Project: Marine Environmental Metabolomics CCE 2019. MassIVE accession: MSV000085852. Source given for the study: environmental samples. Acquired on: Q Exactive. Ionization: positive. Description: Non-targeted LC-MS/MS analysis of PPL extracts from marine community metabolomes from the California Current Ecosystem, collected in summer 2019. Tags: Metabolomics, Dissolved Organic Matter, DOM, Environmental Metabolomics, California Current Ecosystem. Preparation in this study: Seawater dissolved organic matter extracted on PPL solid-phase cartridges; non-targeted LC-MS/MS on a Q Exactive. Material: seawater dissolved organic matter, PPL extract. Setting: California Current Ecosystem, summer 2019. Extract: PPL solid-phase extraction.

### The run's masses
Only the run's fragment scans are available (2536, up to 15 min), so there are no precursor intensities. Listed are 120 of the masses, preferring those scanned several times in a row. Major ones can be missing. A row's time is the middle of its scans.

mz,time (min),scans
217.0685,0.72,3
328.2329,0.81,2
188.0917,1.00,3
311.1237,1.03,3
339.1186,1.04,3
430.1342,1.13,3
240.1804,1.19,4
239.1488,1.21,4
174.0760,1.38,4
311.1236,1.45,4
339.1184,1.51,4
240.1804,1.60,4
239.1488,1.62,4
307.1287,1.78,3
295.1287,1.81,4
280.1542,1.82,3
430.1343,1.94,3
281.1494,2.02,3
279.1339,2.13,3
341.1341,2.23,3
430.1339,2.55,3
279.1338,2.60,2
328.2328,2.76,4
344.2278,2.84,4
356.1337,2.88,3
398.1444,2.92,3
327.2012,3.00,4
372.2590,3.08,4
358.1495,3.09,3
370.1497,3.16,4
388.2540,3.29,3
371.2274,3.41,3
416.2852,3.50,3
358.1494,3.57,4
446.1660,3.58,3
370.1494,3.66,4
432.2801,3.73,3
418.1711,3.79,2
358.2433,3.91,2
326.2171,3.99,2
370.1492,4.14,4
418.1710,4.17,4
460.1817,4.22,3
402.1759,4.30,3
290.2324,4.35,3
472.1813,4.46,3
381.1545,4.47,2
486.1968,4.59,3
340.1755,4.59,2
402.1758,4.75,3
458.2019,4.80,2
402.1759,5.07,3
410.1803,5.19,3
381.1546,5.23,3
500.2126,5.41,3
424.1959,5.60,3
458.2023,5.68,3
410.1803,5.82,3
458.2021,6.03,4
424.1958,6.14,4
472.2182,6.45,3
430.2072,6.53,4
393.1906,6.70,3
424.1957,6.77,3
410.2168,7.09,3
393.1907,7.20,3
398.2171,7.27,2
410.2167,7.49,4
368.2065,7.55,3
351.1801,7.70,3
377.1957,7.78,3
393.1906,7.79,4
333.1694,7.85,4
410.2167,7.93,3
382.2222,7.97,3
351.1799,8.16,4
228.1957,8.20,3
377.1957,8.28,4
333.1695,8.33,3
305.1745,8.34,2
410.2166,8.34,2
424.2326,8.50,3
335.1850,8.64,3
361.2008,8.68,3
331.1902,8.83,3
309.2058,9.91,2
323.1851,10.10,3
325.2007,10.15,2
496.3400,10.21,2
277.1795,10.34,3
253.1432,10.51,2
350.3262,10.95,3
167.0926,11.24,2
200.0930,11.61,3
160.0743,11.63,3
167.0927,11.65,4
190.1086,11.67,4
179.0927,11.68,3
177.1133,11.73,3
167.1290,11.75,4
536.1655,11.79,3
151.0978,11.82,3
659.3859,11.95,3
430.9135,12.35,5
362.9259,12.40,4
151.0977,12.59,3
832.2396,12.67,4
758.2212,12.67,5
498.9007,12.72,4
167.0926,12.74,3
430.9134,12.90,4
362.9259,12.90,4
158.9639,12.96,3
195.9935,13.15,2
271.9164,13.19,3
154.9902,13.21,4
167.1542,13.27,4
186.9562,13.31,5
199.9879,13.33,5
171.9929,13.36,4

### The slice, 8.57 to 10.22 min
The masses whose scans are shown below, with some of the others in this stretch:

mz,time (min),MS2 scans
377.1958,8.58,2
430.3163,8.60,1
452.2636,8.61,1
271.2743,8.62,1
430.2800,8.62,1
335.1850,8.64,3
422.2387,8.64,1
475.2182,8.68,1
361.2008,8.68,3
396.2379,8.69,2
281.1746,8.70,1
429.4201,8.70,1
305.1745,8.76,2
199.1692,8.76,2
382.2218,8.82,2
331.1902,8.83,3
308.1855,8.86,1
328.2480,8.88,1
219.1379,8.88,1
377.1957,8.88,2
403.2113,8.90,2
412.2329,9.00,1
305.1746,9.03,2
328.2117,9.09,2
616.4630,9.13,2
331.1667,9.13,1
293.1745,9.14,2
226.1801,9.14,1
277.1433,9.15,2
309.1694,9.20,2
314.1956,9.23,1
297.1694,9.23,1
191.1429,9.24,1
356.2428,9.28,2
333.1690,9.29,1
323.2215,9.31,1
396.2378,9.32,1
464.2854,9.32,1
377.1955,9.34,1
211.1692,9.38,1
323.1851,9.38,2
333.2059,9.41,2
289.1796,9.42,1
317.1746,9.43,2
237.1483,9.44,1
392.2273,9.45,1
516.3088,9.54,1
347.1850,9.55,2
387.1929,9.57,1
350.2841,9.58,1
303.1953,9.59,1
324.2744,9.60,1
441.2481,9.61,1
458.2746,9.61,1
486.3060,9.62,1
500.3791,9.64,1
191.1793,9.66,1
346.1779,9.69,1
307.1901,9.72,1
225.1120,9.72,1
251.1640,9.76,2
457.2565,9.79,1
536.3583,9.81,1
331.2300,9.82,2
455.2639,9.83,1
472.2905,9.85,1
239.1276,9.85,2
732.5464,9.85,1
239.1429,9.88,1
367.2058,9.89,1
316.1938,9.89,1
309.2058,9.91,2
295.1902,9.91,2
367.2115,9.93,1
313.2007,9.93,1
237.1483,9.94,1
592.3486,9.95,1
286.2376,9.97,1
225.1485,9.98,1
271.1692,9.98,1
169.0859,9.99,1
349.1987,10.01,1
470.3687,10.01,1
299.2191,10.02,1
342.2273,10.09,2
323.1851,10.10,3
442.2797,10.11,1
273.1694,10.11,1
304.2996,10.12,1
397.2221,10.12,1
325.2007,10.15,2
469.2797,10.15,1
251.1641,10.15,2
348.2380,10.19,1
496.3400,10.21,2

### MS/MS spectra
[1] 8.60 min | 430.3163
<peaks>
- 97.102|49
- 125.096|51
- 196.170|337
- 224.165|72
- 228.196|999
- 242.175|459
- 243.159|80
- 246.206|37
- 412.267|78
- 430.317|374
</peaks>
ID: Best ion formula, uncertain: C23H44NO6+. (p = 0.57)

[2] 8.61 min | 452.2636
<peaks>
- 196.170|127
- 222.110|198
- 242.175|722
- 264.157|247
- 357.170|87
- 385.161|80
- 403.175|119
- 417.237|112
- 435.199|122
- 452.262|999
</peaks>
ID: Tentative formulas, best first: C24H38NO7+, score 0.52. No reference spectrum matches.

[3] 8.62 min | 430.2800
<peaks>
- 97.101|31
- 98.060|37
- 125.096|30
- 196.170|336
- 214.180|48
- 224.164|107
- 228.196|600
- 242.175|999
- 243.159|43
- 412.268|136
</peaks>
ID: C22H40NO7+; most likely C22H39NO7 as [M+H]+. No structure assigned. (p = 0.99)

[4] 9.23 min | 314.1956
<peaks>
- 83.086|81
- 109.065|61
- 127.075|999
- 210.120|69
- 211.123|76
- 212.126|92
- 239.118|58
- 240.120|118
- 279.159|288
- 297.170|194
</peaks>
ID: Neutral losses: NH3 to 297.170, H2O + NH3 to 279.159. Best ion formula, uncertain: C16H28NO5+. (p = 0.81)

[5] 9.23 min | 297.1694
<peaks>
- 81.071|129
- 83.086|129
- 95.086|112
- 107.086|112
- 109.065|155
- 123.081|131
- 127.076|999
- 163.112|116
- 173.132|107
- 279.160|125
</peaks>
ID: Composition C16H25O5+; not identified further. (p = 0.99)

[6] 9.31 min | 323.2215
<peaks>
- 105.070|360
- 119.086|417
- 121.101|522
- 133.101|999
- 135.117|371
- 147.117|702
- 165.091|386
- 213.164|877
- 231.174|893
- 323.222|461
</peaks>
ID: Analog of Dehydroepiandrosterone (CC12CCC3C(CC=C4CC(O)CCC43C)C1CCC2=O); mass difference +34.0055, +H2O2. Formula C19H30O4, [M+H]+. The link is tentative.

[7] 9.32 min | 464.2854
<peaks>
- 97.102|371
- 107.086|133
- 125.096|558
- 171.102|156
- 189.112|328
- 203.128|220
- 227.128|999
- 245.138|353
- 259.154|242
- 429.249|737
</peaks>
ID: C22H42NO9+; most likely C22H38O9 as [M+NH4]+. No structure assigned. (p = 1.00).
Chance of each structure for C22H38O9 [M+NH4]+:
COC(=O)CCCCCCCC(=O)OCC(O)COC(=O)CCCCCCCC(=O)O (in silico) 0.05
COC(=O)CCCCCCCC(=O)OC(CO)COC(=O)CCCCCCCC(=O)O (in silico) 0.04
COC(=O)CCCCCCCC(=O)OCC(CO)OC(=O)CCCCCCCC(=O)O (in silico) 0.04
not listed 0.87

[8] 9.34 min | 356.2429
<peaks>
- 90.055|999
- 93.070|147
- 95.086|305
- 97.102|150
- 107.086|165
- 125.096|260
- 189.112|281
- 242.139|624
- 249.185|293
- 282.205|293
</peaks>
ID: Assigned ions: 242.139 C12H20NO4+, 90.055 C3H8NO2+. C19H34NO5+; most likely C19H33NO5 as [M+H]+. No structure assigned. (p = 0.90) Likely class: Carboxylic acids and derivatives.

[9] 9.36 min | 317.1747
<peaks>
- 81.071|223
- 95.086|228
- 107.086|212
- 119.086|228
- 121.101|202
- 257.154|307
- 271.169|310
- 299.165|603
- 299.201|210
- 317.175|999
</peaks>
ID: Composition C19H25O4+; not identified further. (p = 1.00)

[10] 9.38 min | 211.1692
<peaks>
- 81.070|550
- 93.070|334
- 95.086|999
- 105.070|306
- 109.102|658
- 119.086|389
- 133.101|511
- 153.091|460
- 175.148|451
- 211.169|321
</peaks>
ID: Composition C13H23O2+; not identified further. (p = 1.00)

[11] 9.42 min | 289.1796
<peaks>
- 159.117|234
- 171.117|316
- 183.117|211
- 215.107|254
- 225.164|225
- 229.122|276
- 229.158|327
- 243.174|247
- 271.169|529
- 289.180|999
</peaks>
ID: Assigned ions: 271.169 C18H23O2+, 229.122 C15H17O2+, 215.107 C14H15O2+, 171.117 C13H15+. Composition C18H25O3+; not identified further. (p = 0.99)

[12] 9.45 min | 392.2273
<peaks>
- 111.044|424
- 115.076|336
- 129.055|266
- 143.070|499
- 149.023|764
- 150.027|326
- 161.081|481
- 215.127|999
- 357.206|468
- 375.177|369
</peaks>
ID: C18H34NO8+; most likely C18H30O8 as [M+NH4]+. No structure assigned. (p = 0.97)

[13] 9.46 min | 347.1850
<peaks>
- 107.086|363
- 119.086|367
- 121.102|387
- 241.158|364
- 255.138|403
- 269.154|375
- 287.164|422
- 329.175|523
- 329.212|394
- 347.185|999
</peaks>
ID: Composition C20H27O5+; not identified further. (p = 1.00)

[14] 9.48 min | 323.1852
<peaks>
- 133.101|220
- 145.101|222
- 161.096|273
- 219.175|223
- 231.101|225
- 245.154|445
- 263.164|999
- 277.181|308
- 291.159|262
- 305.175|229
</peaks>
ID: Composition C18H27O5+; not identified further. (p = 1.00)

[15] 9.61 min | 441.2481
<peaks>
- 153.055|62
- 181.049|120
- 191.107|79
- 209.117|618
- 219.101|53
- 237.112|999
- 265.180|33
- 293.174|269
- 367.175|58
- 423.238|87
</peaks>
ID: Best ion formula, uncertain: C23H37O8+. (p = 0.80)

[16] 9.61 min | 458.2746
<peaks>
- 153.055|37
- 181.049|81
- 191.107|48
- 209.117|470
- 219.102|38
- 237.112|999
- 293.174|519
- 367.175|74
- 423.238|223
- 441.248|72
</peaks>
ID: C23H40NO8+; most likely C23H36O8 as [M+NH4]+. No structure assigned. (p = 0.76)

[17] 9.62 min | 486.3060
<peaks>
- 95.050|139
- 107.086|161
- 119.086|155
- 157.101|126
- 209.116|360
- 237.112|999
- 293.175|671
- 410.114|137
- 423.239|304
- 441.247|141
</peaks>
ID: C25H44NO8+; most likely C25H40O8 as [M+NH4]+. No structure assigned. (p = 0.76)

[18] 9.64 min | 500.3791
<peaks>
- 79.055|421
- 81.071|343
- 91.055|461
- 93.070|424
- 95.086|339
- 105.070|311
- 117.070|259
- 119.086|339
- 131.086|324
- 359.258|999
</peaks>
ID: Best ion formula, uncertain: C24H54NO9+. This ion alone may not settle the call. (p = 0.82)

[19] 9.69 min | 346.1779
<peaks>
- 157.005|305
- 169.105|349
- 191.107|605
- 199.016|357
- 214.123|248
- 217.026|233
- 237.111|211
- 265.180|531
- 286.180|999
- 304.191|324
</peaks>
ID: No formula scored well. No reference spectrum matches.

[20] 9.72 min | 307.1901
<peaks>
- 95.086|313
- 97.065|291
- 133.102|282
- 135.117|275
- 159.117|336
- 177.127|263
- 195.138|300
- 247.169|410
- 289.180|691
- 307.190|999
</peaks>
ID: Composition C18H27O4+; not identified further. (p = 0.99)

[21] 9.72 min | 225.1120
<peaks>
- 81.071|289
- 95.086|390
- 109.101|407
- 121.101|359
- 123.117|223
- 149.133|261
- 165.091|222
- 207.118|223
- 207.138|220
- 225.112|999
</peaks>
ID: Composition C12H17O4+; not identified further. May be an in-source fragment. (p = 1.00)

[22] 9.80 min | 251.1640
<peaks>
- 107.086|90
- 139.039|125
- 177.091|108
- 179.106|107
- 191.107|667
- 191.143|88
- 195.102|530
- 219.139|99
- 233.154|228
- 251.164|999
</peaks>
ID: Level 3: related to the [M+H]+ ion of alpha-Cyperone, C=C(C)C1C=C2C(C)C(=O)CCC2(C)CC1, with +O2 (+31.9898 Da). So [M+H]+ of C15H22O3. The scaffold is a hypothesis.

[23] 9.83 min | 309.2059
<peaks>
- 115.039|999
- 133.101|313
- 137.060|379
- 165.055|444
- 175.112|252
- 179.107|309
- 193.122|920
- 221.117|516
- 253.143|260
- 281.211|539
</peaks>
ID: Fragments: 193.122 C12H17O2+, 115.039 C5H7O3+. Composition C18H29O4+; not identified further. (p = 1.00)

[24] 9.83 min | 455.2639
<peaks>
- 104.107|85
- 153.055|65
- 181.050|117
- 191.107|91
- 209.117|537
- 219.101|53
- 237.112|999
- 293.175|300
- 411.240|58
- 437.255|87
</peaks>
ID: Best ion formula, uncertain: C24H39O8+. (p = 0.72)

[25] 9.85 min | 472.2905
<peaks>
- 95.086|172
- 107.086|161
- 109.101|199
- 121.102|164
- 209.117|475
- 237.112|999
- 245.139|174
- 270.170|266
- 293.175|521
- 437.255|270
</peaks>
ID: Neutral losses: H2O + NH3 to 437.255. Composition C24H42NO8+; not identified further. (p = 0.95)

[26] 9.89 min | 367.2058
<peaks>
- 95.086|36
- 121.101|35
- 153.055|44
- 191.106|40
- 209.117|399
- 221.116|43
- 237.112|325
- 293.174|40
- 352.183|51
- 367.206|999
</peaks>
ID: Fragments with one fitting formula: 153.055 C8H9O3+, 121.101 C9H13+, 95.086 C7H11+. No formula scored well. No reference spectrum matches.

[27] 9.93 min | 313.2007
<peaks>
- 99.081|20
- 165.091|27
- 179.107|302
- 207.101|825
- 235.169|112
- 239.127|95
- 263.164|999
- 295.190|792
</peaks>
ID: C17H29O5+; most likely C17H28O5 as [M+H]+. No structure assigned. (p = 0.96)

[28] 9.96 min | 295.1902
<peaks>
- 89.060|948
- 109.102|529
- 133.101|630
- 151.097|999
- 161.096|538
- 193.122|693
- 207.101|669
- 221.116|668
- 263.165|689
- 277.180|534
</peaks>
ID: Composition C17H27O4+; not identified further. (p = 0.99)

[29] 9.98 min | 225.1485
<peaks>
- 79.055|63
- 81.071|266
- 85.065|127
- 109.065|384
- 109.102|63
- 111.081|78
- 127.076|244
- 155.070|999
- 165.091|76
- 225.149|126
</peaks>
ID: Fragments: 155.070 C8H11O3+, 109.065 C7H9O+. Composition C13H21O3+; not identified further. (p = 1.00)

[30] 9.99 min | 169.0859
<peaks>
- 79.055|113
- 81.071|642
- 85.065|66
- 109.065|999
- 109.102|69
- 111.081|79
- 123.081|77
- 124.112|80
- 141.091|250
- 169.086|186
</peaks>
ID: Composition C9H13O3+; not identified further. (p = 1.00)

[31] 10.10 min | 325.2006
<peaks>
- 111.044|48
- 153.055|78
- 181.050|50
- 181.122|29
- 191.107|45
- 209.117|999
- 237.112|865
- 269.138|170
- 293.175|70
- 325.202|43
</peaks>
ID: Best ion formula, uncertain: C18H29O5+. (p = 0.84)

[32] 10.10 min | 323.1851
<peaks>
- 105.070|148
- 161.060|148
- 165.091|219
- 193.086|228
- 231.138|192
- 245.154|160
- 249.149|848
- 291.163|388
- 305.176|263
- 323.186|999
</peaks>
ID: Assigned product ions: 305.176 C18H25O4+, 249.149 C15H21O3+. Composition C18H27O5+; not identified further. (p = 0.99)

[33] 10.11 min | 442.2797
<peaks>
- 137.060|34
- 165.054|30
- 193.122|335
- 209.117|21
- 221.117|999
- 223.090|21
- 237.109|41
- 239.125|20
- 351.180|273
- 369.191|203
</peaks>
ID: C23H40NO7+; most likely C23H36O7 as [M+NH4]+. No structure assigned. (p = 0.86)

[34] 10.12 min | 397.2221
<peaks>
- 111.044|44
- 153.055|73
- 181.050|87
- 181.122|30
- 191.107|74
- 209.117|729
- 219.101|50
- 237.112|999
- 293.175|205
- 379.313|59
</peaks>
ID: Fragments: 237.112 C13H17O4+, 209.117 C12H17O3+. C21H33O7+; most likely C21H32O7 as [M+H]+. No structure assigned. (p = 0.82)

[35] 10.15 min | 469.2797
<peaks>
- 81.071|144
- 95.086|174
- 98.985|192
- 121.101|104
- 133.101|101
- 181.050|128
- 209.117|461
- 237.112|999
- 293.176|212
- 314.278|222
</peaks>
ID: Fragments with one fitting formula: 133.101 C10H13+, 121.101 C9H13+, 95.086 C7H11+, 81.071 C6H9+. No formula scored well. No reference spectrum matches.

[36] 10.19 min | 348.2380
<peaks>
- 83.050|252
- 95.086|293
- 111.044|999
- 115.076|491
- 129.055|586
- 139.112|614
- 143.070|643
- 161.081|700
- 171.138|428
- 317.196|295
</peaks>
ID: C17H34NO6+; most likely C17H30O6 as [M+NH4]+. No structure assigned. (p = 0.98) Likely class: Fatty Acyls.

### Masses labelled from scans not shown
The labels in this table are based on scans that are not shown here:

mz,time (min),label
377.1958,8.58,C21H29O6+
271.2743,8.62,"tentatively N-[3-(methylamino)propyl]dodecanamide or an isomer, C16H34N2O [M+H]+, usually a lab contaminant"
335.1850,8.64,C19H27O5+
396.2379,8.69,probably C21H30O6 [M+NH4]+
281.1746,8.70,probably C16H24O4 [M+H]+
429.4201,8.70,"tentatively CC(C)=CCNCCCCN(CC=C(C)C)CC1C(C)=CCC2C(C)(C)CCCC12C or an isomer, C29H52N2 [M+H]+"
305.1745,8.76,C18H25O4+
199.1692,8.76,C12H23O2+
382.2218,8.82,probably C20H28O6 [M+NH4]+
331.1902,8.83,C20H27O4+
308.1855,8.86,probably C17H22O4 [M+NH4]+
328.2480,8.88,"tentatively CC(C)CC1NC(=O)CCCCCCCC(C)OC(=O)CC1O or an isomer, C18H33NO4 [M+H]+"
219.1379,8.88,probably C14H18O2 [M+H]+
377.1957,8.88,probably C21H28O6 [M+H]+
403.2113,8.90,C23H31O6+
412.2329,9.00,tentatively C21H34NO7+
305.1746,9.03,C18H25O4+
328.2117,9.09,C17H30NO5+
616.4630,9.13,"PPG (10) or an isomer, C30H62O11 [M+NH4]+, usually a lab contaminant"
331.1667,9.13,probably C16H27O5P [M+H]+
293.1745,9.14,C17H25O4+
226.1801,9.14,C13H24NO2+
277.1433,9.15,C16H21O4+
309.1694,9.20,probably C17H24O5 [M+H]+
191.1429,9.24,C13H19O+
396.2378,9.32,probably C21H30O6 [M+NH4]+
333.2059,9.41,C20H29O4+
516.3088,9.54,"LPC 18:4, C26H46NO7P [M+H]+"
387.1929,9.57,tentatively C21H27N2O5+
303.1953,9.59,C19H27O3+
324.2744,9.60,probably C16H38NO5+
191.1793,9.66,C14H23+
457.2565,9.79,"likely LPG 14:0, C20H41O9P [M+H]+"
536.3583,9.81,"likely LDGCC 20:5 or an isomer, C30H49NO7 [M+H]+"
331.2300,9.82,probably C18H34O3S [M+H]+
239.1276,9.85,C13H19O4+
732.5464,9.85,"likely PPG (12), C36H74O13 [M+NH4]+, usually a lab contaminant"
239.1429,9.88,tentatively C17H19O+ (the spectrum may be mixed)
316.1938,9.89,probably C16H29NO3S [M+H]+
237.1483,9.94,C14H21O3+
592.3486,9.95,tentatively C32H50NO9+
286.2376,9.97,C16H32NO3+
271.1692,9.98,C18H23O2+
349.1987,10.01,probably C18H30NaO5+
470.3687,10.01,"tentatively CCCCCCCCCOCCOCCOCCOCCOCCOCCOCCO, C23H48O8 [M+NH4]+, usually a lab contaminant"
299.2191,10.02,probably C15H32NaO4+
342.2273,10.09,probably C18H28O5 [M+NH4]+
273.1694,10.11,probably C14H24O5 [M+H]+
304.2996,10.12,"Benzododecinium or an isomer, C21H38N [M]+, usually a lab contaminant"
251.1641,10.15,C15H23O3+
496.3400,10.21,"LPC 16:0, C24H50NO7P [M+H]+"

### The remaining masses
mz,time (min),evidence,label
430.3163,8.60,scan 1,tentatively C23H44NO6+
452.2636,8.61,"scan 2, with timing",probably [M+Na]+ of the molecule that gives 430.2800 (C22H39NO7)
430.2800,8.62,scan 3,probably C22H39NO7 [M+H]+
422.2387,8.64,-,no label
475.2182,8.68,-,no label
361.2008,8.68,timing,probably [M+H-H2O]+ of the molecule that gives 396.2379 (C21H30O6)
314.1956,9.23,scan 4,tentatively C16H28NO5+
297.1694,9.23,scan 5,C16H25O5+
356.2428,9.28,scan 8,probably C19H33NO5 [M+H]+
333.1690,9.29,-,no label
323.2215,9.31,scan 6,probably C19H30O4 [M+H]+
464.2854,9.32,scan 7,probably C22H38O9 [M+NH4]+
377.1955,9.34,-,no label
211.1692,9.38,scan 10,C13H23O2+
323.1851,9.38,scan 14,C18H27O5+
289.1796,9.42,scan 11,C18H25O3+
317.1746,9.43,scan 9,C19H25O4+
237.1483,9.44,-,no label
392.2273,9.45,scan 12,probably C18H30O8 [M+NH4]+
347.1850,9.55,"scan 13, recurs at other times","C20H27O5+ (perhaps background, or a peak's tail)"
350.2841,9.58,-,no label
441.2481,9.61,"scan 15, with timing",probably [M+H]+ of the molecule that gives 458.2746 (C23H36O8)
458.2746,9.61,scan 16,probably C23H36O8 [M+NH4]+
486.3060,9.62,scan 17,probably C25H40O8 [M+NH4]+
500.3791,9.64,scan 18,tentatively C24H54NO9+
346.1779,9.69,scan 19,no label
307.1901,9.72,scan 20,C18H27O4+
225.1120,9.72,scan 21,C12H17O4+
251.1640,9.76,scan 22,probably C15H22O3 [M+H]+
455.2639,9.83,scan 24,tentatively C24H39O8+
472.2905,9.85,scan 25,C24H42NO8+
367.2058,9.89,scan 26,no label
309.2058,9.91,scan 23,C18H29O4+
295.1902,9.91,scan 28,C17H27O4+
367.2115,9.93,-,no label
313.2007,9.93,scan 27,probably C17H28O5 [M+H]+
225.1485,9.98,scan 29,C13H21O3+
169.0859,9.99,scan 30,C9H13O3+
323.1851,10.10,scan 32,C18H27O5+
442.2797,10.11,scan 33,probably C23H36O7 [M+NH4]+
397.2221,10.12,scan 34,probably C21H32O7 [M+H]+
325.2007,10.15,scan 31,tentatively C18H29O5+
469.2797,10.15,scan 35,no label
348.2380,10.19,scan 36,probably C17H30O6 [M+NH4]+

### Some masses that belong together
- At 8.62 min, 2 masses probably come from one molecule, C22H39NO7: 430.2800 [M+H]+ and 452.2636 [M+Na]+.
- At 8.69 min, 2 masses probably come from one molecule, C21H30O6: 396.2379 [M+NH4]+ and 361.2008 [M+H-H2O]+.
- At 9.61 min, 2 masses probably come from one molecule, C23H36O8: 458.2746 [M+NH4]+ and 441.2481 [M+H]+.